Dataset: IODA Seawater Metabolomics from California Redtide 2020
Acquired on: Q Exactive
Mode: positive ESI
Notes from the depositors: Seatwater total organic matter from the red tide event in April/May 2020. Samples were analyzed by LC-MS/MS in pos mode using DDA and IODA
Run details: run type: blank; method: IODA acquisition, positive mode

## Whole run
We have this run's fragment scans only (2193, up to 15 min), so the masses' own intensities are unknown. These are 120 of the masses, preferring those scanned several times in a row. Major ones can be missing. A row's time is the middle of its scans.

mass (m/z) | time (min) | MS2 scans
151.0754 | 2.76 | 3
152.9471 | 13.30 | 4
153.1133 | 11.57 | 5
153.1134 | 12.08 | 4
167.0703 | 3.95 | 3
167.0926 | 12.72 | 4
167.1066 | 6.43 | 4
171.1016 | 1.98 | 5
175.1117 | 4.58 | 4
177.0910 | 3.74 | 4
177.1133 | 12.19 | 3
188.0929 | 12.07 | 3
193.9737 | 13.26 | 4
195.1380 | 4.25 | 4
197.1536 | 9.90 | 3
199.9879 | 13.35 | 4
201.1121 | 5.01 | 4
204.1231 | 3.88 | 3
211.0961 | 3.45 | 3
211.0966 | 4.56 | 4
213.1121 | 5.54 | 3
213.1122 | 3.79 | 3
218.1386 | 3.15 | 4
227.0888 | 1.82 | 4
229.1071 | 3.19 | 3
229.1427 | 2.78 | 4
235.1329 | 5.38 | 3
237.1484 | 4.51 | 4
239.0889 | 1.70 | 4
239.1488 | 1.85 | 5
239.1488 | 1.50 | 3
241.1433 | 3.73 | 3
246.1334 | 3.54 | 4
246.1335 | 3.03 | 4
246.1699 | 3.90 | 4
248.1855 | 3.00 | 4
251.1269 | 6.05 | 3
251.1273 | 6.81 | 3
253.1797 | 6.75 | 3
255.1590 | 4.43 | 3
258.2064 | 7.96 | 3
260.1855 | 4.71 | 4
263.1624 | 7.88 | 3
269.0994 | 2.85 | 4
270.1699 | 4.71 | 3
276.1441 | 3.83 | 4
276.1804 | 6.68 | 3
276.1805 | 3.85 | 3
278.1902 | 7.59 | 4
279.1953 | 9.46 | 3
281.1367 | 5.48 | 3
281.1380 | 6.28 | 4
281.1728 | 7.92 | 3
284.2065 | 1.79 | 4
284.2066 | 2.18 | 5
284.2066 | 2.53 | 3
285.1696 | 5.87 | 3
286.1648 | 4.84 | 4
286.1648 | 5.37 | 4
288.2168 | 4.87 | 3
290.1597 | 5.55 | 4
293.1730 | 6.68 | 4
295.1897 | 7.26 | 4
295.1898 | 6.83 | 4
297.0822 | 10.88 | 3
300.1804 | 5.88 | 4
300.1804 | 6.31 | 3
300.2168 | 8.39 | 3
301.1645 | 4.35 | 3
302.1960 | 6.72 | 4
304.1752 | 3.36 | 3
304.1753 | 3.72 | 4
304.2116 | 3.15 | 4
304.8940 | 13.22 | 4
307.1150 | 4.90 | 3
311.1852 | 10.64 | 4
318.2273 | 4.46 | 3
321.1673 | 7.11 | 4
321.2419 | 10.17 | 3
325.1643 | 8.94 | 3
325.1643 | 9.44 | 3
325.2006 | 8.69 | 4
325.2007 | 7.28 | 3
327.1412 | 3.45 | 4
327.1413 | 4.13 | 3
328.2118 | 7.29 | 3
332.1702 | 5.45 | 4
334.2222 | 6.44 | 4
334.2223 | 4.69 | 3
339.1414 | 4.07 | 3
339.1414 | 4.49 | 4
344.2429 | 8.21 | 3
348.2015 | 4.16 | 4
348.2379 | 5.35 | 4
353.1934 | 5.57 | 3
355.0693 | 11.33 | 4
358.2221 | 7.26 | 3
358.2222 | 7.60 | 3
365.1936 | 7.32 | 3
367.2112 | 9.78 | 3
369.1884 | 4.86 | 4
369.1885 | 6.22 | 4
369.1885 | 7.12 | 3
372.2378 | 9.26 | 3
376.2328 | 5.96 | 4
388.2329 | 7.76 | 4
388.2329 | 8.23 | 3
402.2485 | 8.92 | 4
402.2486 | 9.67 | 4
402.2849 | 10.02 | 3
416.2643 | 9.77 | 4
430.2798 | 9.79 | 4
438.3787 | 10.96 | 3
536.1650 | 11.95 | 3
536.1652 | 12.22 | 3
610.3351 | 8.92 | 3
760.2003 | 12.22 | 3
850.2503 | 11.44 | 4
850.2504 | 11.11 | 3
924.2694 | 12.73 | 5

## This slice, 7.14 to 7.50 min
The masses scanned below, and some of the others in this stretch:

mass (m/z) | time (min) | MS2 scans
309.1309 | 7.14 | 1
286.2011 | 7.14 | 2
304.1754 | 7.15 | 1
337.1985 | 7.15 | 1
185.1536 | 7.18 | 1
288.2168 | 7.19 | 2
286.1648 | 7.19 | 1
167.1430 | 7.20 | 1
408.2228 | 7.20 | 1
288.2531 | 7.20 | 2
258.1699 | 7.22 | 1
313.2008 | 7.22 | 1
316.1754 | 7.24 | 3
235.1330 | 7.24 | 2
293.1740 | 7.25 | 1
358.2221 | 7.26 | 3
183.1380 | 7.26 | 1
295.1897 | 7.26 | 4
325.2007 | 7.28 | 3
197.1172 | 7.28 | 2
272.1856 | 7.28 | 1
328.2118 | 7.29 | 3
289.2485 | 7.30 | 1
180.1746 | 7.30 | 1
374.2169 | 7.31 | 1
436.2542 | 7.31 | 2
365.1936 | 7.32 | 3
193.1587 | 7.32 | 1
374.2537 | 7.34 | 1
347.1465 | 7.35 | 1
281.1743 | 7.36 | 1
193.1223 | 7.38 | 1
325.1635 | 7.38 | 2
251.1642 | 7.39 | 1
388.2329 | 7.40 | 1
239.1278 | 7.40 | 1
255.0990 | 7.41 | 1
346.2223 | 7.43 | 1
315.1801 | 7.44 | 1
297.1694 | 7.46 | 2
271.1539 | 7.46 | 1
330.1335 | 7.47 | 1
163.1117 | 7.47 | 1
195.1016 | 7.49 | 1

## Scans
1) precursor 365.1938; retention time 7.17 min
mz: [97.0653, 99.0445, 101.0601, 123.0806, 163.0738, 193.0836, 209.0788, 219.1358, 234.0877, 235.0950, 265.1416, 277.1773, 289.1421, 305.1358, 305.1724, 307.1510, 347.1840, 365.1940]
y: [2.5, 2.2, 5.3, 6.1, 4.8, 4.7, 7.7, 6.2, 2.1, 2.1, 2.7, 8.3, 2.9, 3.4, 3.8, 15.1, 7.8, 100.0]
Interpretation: C18H30NaO6+; most likely C18H30O6 as [M+Na]+. No structure assigned. Confidence 0.71.
Annotated peaks: m/z 97.0653 C6H9O+; m/z 99.0445 C5H7O2+; m/z 101.0601 C5H9O2+; m/z 163.0738 C8H12NaO2+; m/z 193.0836 C9H14NaO3+; m/z 209.0788 C9H14NaO4+; m/z 219.1358 C12H20NaO2+; m/z 234.0877 C11H15NaO4+•; m/z 235.0950 C11H16NaO4+; m/z 265.1416 C13H22NaO4+; m/z 277.1773 C15H26NaO3+ loss of C3H4O3; m/z 289.1421 C15H22NaO4+ loss of C3H8O2; m/z 305.1358 C15H22NaO5+ loss of C3H8O; m/z 305.1724 C16H26NaO4+ loss of C2H4O2; m/z 307.1510 C15H24NaO5+ loss of C3H6O; m/z 347.1840 C18H28NaO5+ loss of H2O; m/z 365.1940 C18H30NaO6+ (precursor)

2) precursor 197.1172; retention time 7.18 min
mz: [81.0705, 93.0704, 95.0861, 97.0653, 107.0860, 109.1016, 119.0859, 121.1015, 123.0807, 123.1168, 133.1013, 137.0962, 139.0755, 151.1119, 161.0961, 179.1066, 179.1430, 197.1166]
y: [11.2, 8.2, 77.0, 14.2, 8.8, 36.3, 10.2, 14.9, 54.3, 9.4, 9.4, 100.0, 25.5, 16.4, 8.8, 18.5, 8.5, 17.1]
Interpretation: Composition C11H17O3+; not identified further. Confidence 1.00.
Annotated peaks: m/z 81.0705 C6H9+; m/z 93.0704 C7H9+; m/z 95.0861 C7H11+; m/z 97.0653 C6H9O+; m/z 107.0860 C8H11+ loss of C3H6O3; m/z 109.1016 C8H13+ loss of C3H4O3; m/z 119.0859 C9H11+ loss of C2H6O3; m/z 123.1168 C9H15+ loss of C2H2O3; m/z 133.1013 C10H13+ loss of CH2O2 + H2O; m/z 139.0755 C8H11O2+ loss of C3H6O; m/z 151.1119 C10H15O+ loss of CH2O2; m/z 161.0961 C11H13O+ loss of 2 H2O; m/z 179.1066 C11H15O2+ loss of H2O; m/z 197.1166 C11H17O3+ (precursor)

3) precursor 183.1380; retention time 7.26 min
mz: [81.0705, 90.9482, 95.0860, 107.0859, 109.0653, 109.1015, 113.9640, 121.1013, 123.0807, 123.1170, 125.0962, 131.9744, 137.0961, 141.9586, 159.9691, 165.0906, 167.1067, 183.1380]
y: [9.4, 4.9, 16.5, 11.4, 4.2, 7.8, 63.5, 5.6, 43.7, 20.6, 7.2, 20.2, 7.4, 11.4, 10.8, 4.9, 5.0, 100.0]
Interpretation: C11H19O2+; most likely C11H18O2 as [M+H]+. No structure assigned. Confidence 0.74.
Annotated peaks: m/z 81.0705 C6H9+; m/z 95.0860 C7H11+ loss of C4H8O2; m/z 107.0859 C8H11+ loss of C3H8O2; m/z 109.0653 C7H9O+ loss of C4H10O; m/z 109.1015 C8H13+ loss of C3H6O2; m/z 123.1170 C9H15+ loss of C2H4O2; m/z 125.0962 C8H13O+ loss of C3H6O; m/z 167.1067 C10H15O2+ loss of CH4; m/z 183.1380 C11H19O2+ (precursor)

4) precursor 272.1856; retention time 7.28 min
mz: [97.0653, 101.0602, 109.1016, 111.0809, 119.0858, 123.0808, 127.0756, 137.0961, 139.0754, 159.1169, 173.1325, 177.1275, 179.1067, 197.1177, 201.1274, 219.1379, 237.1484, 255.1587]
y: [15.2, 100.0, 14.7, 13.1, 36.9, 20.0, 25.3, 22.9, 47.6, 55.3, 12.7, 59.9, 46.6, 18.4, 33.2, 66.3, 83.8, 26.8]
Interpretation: Composition C14H26NO4+; not identified further. Confidence 1.00.
Annotated peaks: m/z 97.0653 C6H9O+; m/z 101.0602 C5H9O2+; m/z 109.1016 C8H13+; m/z 111.0809 C7H11O+; m/z 119.0858 C9H11+; m/z 127.0756 C7H11O2+; m/z 139.0754 C8H11O2+; m/z 159.1169 C12H15+; m/z 173.1325 C13H17+; m/z 177.1275 C12H17O+; m/z 179.1067 C11H15O2+; m/z 197.1177 C11H17O3+ loss of C3H9NO; m/z 201.1274 C14H17O+; m/z 219.1379 C14H19O2+ loss of 2 H2O + NH3; m/z 237.1484 C14H21O3+ loss of H2O + NH3; m/z 255.1587 C14H23O4+ loss of NH3

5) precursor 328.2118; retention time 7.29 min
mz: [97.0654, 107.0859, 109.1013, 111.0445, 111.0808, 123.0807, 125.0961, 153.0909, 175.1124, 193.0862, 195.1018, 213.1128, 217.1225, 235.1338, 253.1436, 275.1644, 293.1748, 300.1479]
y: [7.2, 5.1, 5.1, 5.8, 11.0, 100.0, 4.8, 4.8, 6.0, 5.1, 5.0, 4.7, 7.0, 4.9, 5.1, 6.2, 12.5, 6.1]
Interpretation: C17H30NO5+; most likely C17H26O5 as [M+NH4]+. No structure assigned. Confidence 0.96.
Annotated peaks: m/z 97.0654 C6H9O+; m/z 107.0859 C8H11+; m/z 109.1013 C8H13+; m/z 111.0445 C6H7O2+; m/z 111.0808 C7H11O+; m/z 125.0961 C8H13O+; m/z 153.0909 C9H13O2+; m/z 175.1124 C12H15O+; m/z 195.1018 C11H15O3+; m/z 213.1128 C11H17O4+; m/z 217.1225 C14H17O2+; m/z 235.1338 C14H19O3+; m/z 253.1436 C14H21O4+ loss of C3H9NO; m/z 275.1644 C17H23O3+ loss of 2 H2O + NH3; m/z 293.1748 C17H25O4+ loss of H2O + NH3

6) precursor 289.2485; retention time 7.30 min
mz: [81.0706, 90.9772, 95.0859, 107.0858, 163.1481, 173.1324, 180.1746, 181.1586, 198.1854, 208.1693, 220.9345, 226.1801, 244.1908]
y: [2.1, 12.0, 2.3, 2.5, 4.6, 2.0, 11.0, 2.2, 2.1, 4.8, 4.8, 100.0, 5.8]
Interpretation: Tentative composition C15H33N2O3+. Confidence 0.61.
Annotated peaks: m/z 163.1481 C12H19+; m/z 180.1746 C12H22N+; m/z 208.1693 C13H22NO+; m/z 226.1801 C13H24NO2+; m/z 244.1908 C13H26NO3+ loss of C2H7N

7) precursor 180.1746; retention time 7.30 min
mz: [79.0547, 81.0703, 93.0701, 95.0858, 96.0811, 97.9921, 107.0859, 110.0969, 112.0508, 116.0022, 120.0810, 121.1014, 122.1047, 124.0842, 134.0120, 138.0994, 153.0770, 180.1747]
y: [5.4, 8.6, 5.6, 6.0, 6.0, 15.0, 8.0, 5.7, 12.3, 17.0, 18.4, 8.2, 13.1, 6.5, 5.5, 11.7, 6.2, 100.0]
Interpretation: C12H22N+; most likely C12H21N as [M+H]+. No structure assigned.

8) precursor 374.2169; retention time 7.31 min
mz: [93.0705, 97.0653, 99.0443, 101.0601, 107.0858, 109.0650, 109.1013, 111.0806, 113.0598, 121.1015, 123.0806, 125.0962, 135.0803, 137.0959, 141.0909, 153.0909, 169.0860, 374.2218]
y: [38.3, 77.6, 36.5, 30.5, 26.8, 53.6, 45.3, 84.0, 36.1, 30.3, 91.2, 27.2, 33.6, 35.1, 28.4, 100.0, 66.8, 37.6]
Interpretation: C18H32NO7+; most likely C18H28O7 as [M+NH4]+. No structure assigned. Confidence 0.72.
Annotated peaks: m/z 93.0705 C7H9+; m/z 97.0653 C6H9O+; m/z 99.0443 C5H7O2+; m/z 101.0601 C5H9O2+; m/z 107.0858 C8H11+; m/z 109.0650 C7H9O+; m/z 109.1013 C8H13+; m/z 111.0806 C7H11O+; m/z 113.0598 C6H9O2+; m/z 125.0962 C8H13O+; m/z 135.0803 C9H11O+; m/z 141.0909 C8H13O2+; m/z 153.0909 C9H13O2+; m/z 169.0860 C9H13O3+; m/z 374.2218 C18H32NO7+ (precursor)

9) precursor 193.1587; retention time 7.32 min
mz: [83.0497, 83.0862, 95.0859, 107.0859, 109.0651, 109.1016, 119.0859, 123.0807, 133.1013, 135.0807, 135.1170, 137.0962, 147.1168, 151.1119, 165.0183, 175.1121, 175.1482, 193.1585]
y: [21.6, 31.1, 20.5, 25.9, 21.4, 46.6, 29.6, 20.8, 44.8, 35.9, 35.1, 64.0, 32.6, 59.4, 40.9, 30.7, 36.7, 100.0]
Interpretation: Composition C13H21O+; not identified further. Confidence 1.00.
Annotated peaks: m/z 83.0497 C5H7O+; m/z 83.0862 C6H11+; m/z 95.0859 C7H11+ loss of C6H10O; m/z 107.0859 C8H11+ loss of C5H10O; m/z 109.0651 C7H9O+ loss of C6H12; m/z 109.1016 C8H13+ loss of C5H8O; m/z 119.0859 C9H11+ loss of C4H10O; m/z 133.1013 C10H13+ loss of C3H8O; m/z 135.0807 C9H11O+ loss of C4H10; m/z 135.1170 C10H15+ loss of C3H6O; m/z 147.1168 C11H15+ loss of C2H6O; m/z 151.1119 C10H15O+ loss of C3H6; m/z 175.1482 C13H19+ loss of H2O; m/z 193.1585 C13H21O+ (precursor)
Chance of each structure: Ionone, CC(=O)C=CC1C(C)=CCCC1(C)C as [M+H]+ 15%; 2-(3-hydroxy-3-methylbutyl)-4,4-dimethylcyclohex-2-en-1-one, CC(C)(O)CCC1=CC(C)(C)CCC1=O as [M+H-H2O]+ 4%; 2-butyl-4,4-dimethyl-6-methylidenecyclohex-2-en-1-one, C=C1CC(C)(C)C=C(CCCC)C1=O as [M+H]+ 3%; something else 78%

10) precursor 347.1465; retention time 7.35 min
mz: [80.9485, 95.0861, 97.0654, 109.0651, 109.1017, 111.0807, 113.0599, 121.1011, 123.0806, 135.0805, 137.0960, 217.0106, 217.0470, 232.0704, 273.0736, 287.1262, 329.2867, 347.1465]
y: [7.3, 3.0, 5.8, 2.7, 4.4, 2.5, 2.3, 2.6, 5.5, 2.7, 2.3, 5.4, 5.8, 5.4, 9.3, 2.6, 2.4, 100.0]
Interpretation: C17H24NaO6+; most likely C17H24O6 as [M+Na]+. No structure assigned. Confidence 0.95.
Annotated peaks: m/z 95.0861 C7H11+; m/z 97.0654 C6H9O+; m/z 109.0651 C7H9O+; m/z 109.1017 C8H13+; m/z 111.0807 C7H11O+; m/z 113.0599 C6H9O2+; m/z 135.0805 C9H11O+; m/z 217.0106 C9H6NaO5+; m/z 217.0470 C10H10NaO4+; m/z 232.0704 C11H13NaO4+•; m/z 273.0736 C13H14NaO5+ loss of C4H10O; m/z 287.1262 C15H20NaO4+ loss of C2H4O2; m/z 347.1465 C17H24NaO6+ (precursor)

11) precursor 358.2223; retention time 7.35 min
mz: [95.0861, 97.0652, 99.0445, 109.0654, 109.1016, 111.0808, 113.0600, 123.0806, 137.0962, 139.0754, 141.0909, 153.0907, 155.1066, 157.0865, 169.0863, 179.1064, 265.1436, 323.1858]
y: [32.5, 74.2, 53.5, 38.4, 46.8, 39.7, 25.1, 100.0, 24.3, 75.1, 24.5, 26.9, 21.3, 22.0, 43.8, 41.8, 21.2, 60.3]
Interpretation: C18H32NO6+; most likely C18H28O6 as [M+NH4]+. No structure assigned. Confidence 0.96.
Annotated peaks: m/z 95.0861 C7H11+; m/z 97.0652 C6H9O+; m/z 99.0445 C5H7O2+; m/z 109.0654 C7H9O+; m/z 109.1016 C8H13+; m/z 111.0808 C7H11O+; m/z 113.0600 C6H9O2+; m/z 139.0754 C8H11O2+; m/z 141.0909 C8H13O2+; m/z 153.0907 C9H13O2+; m/z 155.1066 C9H15O2+; m/z 157.0865 C8H13O3+; m/z 169.0863 C9H13O3+; m/z 179.1064 C11H15O2+; m/z 265.1436 C15H21O4+; m/z 323.1858 C18H27O5+ loss of H2O + NH3

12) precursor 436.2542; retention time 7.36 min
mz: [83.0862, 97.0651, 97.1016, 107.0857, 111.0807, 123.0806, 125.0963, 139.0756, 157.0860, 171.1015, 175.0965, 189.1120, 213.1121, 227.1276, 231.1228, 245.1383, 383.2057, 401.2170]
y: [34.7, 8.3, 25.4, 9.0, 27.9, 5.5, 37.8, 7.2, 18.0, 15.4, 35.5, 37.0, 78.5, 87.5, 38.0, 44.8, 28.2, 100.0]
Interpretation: Tentative composition C20H38NO9+.
Annotated peaks: m/z 83.0862 C6H11+; m/z 97.0651 C6H9O+; m/z 97.1016 C7H13+; m/z 107.0857 C8H11+; m/z 111.0807 C7H11O+; m/z 125.0963 C8H13O+; m/z 139.0756 C8H11O2+; m/z 157.0860 C8H13O3+; m/z 171.1015 C9H15O3+; m/z 175.0965 C8H15O4+; m/z 189.1120 C9H17O4+; m/z 213.1121 C11H17O4+; m/z 227.1276 C12H19O4+; m/z 231.1228 C11H19O5+; m/z 245.1383 C12H21O5+; m/z 383.2057 C20H31O7+ loss of 2 H2O + NH3; m/z 401.2170 C20H33O8+ loss of H2O + NH3

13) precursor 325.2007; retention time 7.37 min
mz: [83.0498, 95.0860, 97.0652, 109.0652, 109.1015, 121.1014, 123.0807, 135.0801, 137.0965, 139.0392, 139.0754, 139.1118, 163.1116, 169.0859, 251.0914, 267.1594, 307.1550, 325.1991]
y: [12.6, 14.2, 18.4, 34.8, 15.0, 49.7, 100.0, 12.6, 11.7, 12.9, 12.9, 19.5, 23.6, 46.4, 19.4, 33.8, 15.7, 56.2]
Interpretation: Low-mass fragments fit 109.1015 C8H13+, 95.0860 C7H11+, 83.0498 C5H7O+. Ranked ion formulas (unconfirmed): C18H29O5+, score 0.49. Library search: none. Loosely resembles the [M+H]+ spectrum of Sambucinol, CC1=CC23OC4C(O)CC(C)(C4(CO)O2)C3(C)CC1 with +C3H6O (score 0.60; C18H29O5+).

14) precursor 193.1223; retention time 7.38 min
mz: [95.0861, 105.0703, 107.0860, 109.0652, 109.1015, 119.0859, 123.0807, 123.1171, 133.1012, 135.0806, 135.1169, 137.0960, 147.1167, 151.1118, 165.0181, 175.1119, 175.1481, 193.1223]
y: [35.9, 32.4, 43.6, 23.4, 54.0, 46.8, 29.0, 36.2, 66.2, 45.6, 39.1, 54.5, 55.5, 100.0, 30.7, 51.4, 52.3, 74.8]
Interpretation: Composition C12H17O2+; not identified further. Confidence 1.00.
Annotated peaks: m/z 95.0861 C7H11+ loss of C5H6O2; m/z 105.0703 C8H9+ loss of C4H8O2; m/z 107.0860 C8H11+ loss of C4H6O2; m/z 109.0652 C7H9O+ loss of C5H8O; m/z 109.1015 C8H13+ loss of C4H4O2; m/z 119.0859 C9H11+ loss of C3H6O2; m/z 123.1171 C9H15+ loss of C3H2O2; m/z 133.1012 C10H13+ loss of C2H4O2; m/z 135.0806 C9H11O+ loss of C3H6O; m/z 135.1169 C10H15+ loss of C2H2O2; m/z 147.1167 C11H15+ loss of CH2O2; m/z 151.1118 C10H15O+ loss of C2H2O; m/z 175.1119 C12H15O+ loss of H2O; m/z 193.1223 C12H17O2+ (precursor)

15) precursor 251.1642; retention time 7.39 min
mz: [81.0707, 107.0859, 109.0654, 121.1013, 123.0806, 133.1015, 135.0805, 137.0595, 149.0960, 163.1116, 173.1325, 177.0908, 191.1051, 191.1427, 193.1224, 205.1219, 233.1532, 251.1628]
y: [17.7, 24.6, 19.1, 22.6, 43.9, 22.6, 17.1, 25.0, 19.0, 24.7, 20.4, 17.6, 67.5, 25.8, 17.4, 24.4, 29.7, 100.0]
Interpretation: Losses from the precursor: C2H6O to 205.1219, C2H4O2 to 191.1427. Low-mass fragments fit 173.1325 C13H17+, 133.1015 C10H13+, 109.0654 C7H9O+, 107.0859 C8H11+, 81.0707 C6H9+. No confident formula. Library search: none.

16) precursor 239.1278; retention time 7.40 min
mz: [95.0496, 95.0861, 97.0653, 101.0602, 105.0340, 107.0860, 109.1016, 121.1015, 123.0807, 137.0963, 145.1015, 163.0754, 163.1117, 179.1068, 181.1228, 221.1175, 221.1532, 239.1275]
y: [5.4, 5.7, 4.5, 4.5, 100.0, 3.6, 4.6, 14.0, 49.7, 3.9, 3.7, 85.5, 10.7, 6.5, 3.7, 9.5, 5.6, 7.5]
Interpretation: Composition C13H19O4+; not identified further. Confidence 1.00. Class: Benzene and substituted derivatives.
Annotated peaks: m/z 95.0496 C6H7O+; m/z 95.0861 C7H11+; m/z 97.0653 C6H9O+; m/z 101.0602 C5H9O2+; m/z 105.0340 C7H5O+; m/z 109.1016 C8H13+; m/z 163.0754 C10H11O2+ loss of C3H8O2; m/z 163.1117 C11H15O+ loss of C2H4O3; m/z 179.1068 C11H15O2+ loss of C2H4O2; m/z 221.1175 C13H17O3+ loss of H2O; m/z 239.1275 C13H19O4+ (precursor)

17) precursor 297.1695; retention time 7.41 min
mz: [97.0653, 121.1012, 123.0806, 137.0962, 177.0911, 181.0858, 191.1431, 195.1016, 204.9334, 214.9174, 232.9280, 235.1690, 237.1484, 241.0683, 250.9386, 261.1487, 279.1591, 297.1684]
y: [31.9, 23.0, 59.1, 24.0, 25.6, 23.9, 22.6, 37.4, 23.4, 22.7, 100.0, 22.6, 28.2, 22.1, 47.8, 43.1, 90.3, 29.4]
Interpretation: Composition C16H25O5+; not identified further. Confidence 0.99.
Annotated peaks: m/z 97.0653 C6H9O+; m/z 177.0911 C11H13O2+; m/z 181.0858 C10H13O3+; m/z 191.1431 C13H19O+; m/z 195.1016 C11H15O3+; m/z 235.1690 C15H23O2+ loss of CH2O3; m/z 237.1484 C14H21O3+ loss of C2H4O2; m/z 261.1487 C16H21O3+ loss of 2 H2O; m/z 279.1591 C16H23O4+ loss of H2O; m/z 297.1684 C16H25O5+ (precursor)

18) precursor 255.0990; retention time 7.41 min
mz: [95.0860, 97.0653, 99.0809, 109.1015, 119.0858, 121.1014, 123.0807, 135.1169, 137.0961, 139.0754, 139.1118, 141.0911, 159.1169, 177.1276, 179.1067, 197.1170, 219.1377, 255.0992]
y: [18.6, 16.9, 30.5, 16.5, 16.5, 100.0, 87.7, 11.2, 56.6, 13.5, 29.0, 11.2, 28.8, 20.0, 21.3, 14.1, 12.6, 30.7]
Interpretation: Tentative composition C11H15N2O5+. The call may need more than this one scan. Confidence 0.54.
Annotated peaks: m/z 95.0860 C7H11+; m/z 97.0653 C6H9O+; m/z 99.0809 C6H11O+; m/z 109.1015 C8H13+; m/z 119.0858 C9H11+; m/z 135.1169 C10H15+; m/z 139.0754 C8H11O2+; m/z 139.1118 C9H15O+; m/z 141.0911 C8H13O2+; m/z 255.0992 C11H15N2O5+ (precursor)

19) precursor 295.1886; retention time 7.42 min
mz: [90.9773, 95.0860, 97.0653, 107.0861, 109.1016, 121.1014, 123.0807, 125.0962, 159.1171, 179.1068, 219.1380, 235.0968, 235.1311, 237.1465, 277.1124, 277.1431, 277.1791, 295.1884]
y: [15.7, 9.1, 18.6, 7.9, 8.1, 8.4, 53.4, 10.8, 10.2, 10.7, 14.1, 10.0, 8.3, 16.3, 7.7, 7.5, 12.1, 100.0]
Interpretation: Losses from the precursor: H2O to 277.1791. Low-mass fragments fit 109.1016 C8H13+, 95.0860 C7H11+. No confident formula. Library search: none.

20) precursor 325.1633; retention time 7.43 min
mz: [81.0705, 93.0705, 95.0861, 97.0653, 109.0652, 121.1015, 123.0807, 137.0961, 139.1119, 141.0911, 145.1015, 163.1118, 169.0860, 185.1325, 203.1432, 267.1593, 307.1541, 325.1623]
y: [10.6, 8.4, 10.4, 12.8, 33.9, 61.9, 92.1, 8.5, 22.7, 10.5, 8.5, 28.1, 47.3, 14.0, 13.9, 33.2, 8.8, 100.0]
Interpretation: Comes out with scan 10, and together they fit one molecule, C17H24O6, as [M+Na]+ there and [M+H]+ here. Without that clue: Losses from the precursor: C6H10O5 to 163.1118. Ranked ion formulas (unconfirmed): C17H25O6+, score 0.85. The first would be C17H24O6 as [M+H]+. If C17H25O6+: peaks explained: 307.1541 C17H23O5+, 267.1593 C15H23O4+, 203.1432 C14H19O+, 185.1325 C14H17+, 169.0860 C9H13O3+, 163.1118 C11H15O+, 145.1015 C11H13+, 141.0911 C8H13O2+, 139.1119 C9H15O+, 109.0652 C7H9O+, 97.0653 C6H9O+, 95.0861 C7H11+, 93.0705 C7H9+, 81.0705 C6H9+. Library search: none.

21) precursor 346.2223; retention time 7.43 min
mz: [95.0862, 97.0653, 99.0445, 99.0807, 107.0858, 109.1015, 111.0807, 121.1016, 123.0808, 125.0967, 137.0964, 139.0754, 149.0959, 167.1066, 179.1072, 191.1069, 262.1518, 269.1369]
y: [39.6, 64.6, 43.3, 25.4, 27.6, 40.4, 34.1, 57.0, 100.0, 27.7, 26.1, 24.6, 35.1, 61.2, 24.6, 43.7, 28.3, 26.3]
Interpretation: C17H32NO6+; most likely C17H28O6 as [M+NH4]+. No structure assigned. Confidence 0.95.
Annotated peaks: m/z 95.0862 C7H11+; m/z 97.0653 C6H9O+; m/z 99.0445 C5H7O2+; m/z 99.0807 C6H11O+; m/z 107.0858 C8H11+; m/z 109.1015 C8H13+; m/z 111.0807 C7H11O+; m/z 125.0967 C8H13O+; m/z 139.0754 C8H11O2+; m/z 149.0959 C10H13O+; m/z 167.1066 C10H15O2+; m/z 179.1072 C11H15O2+

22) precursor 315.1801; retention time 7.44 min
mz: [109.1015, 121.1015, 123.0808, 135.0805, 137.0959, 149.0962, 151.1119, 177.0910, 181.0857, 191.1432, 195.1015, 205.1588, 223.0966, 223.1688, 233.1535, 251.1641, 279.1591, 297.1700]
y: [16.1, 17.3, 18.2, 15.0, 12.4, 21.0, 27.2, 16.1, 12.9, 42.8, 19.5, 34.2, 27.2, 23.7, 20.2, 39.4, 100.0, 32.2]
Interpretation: C16H27O6+; most likely C16H26O6 as [M+H]+. No structure assigned. Confidence 0.95.
Annotated peaks: m/z 109.1015 C8H13+; m/z 135.0805 C9H11O+; m/z 149.0962 C10H13O+; m/z 151.1119 C10H15O+; m/z 181.0857 C10H13O3+; m/z 191.1432 C13H19O+; m/z 195.1015 C11H15O3+; m/z 205.1588 C14H21O+; m/z 223.1688 C14H23O2+ loss of C2H4O4; m/z 233.1535 C15H21O2+; m/z 251.1641 C15H23O3+ loss of CH2O2 + H2O; m/z 279.1591 C16H23O4+ loss of 2 H2O; m/z 297.1700 C16H25O5+ loss of H2O

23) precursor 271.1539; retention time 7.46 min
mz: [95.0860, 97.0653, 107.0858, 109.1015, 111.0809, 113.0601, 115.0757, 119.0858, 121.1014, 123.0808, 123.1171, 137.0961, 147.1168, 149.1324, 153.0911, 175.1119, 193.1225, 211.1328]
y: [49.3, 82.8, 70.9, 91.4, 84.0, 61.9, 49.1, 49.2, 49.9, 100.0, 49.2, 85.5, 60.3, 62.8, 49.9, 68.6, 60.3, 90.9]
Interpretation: Composition C14H23O5+; not identified further. Confidence 0.97.
Annotated peaks: m/z 95.0860 C7H11+; m/z 97.0653 C6H9O+; m/z 107.0858 C8H11+; m/z 109.1015 C8H13+; m/z 111.0809 C7H11O+; m/z 113.0601 C6H9O2+; m/z 115.0757 C6H11O2+; m/z 119.0858 C9H11+; m/z 123.1171 C9H15+; m/z 147.1168 C11H15+; m/z 149.1324 C11H17+; m/z 153.0911 C9H13O2+; m/z 175.1119 C12H15O+; m/z 193.1225 C12H17O2+ loss of C2H6O3; m/z 211.1328 C12H19O3+ loss of C2H4O2

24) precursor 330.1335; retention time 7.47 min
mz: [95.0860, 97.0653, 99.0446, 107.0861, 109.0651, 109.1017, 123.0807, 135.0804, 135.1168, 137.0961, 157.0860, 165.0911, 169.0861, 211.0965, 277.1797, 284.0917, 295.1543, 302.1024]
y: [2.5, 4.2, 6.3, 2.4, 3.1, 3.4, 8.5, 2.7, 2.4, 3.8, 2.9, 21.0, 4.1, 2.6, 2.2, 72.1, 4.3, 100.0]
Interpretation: C18H20NO5+; most likely C18H19NO5 as [M+H]+. No structure assigned. Confidence 0.93.
Annotated peaks: m/z 97.0653 C6H9O+; m/z 99.0446 C5H7O2+; m/z 165.0911 C10H13O2+; m/z 169.0861 C9H13O3+; m/z 284.0917 C16H14NO4+ loss of C2H6O; m/z 302.1024 C16H16NO5+ loss of C2H4

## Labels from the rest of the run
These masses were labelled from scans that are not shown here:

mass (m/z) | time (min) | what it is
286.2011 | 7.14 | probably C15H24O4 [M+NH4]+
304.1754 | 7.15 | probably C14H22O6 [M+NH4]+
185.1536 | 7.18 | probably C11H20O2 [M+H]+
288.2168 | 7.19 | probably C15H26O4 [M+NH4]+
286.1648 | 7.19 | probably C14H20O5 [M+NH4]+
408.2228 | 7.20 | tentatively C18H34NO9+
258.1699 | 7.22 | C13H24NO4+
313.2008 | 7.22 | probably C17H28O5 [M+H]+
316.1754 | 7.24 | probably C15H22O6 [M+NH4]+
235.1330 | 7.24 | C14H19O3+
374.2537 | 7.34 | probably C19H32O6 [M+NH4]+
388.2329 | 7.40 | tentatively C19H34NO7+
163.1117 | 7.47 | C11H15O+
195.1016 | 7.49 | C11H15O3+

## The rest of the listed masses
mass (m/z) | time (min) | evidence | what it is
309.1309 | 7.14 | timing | probably [M+Na]+ of the molecule that gives 304.1754 (C14H22O6)
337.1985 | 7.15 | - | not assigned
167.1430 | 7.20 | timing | probably [M+H-H2O]+ of the molecule that gives 185.1536 (C11H20O2)
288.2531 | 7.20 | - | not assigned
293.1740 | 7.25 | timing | probably [M+H-H2O]+ of the molecule that gives 328.2118 (C17H26O5)
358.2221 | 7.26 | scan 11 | probably C18H28O6 [M+NH4]+
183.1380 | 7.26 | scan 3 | probably C11H18O2 [M+H]+
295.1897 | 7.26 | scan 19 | not assigned
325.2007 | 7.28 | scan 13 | not assigned
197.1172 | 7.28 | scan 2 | C11H17O3+
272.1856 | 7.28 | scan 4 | C14H26NO4+
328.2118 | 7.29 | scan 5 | probably C17H26O5 [M+NH4]+
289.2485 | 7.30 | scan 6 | tentatively C15H33N2O3+
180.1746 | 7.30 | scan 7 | probably C12H21N [M+H]+
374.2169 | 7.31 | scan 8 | probably C18H28O7 [M+NH4]+
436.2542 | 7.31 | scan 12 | tentatively C20H38NO9+
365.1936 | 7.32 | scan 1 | probably C18H30O6 [M+Na]+
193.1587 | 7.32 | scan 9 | C13H21O+
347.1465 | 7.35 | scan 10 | probably C17H24O6 [M+Na]+
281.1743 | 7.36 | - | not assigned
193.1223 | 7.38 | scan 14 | C12H17O2+
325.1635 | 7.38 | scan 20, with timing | probably [M+H]+ of the molecule that gives 347.1465 (C17H24O6)
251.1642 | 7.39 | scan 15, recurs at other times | not assigned (perhaps background, or a peak's tail)
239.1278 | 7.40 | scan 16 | C13H19O4+
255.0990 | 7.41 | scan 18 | tentatively C11H15N2O5+
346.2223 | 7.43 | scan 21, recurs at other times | probably C17H28O6 [M+NH4]+ (perhaps background, or a peak's tail)
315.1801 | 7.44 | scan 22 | probably C16H26O6 [M+H]+
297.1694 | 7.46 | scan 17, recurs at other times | C16H25O5+ (perhaps background, or a peak's tail)
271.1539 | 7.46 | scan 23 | C14H23O5+
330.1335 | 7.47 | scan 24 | probably C18H19NO5 [M+H]+

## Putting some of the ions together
- At 7.15 min, 2 masses probably come from one molecule, C14H22O6: 304.1754 [M+NH4]+ and 309.1309 [M+Na]+.
- At 7.18 min, 2 masses probably come from one molecule, C11H20O2: 185.1536 [M+H]+ and 167.1430 [M+H-H2O]+.
- At 7.29 min, 2 masses probably come from one molecule, C17H26O5: 328.2118 [M+NH4]+ and 293.1740 [M+H-H2O]+.
- At 7.35 min, 2 masses probably come from one molecule, C17H24O6: 347.1465 [M+Na]+ and 325.1635 [M+H]+.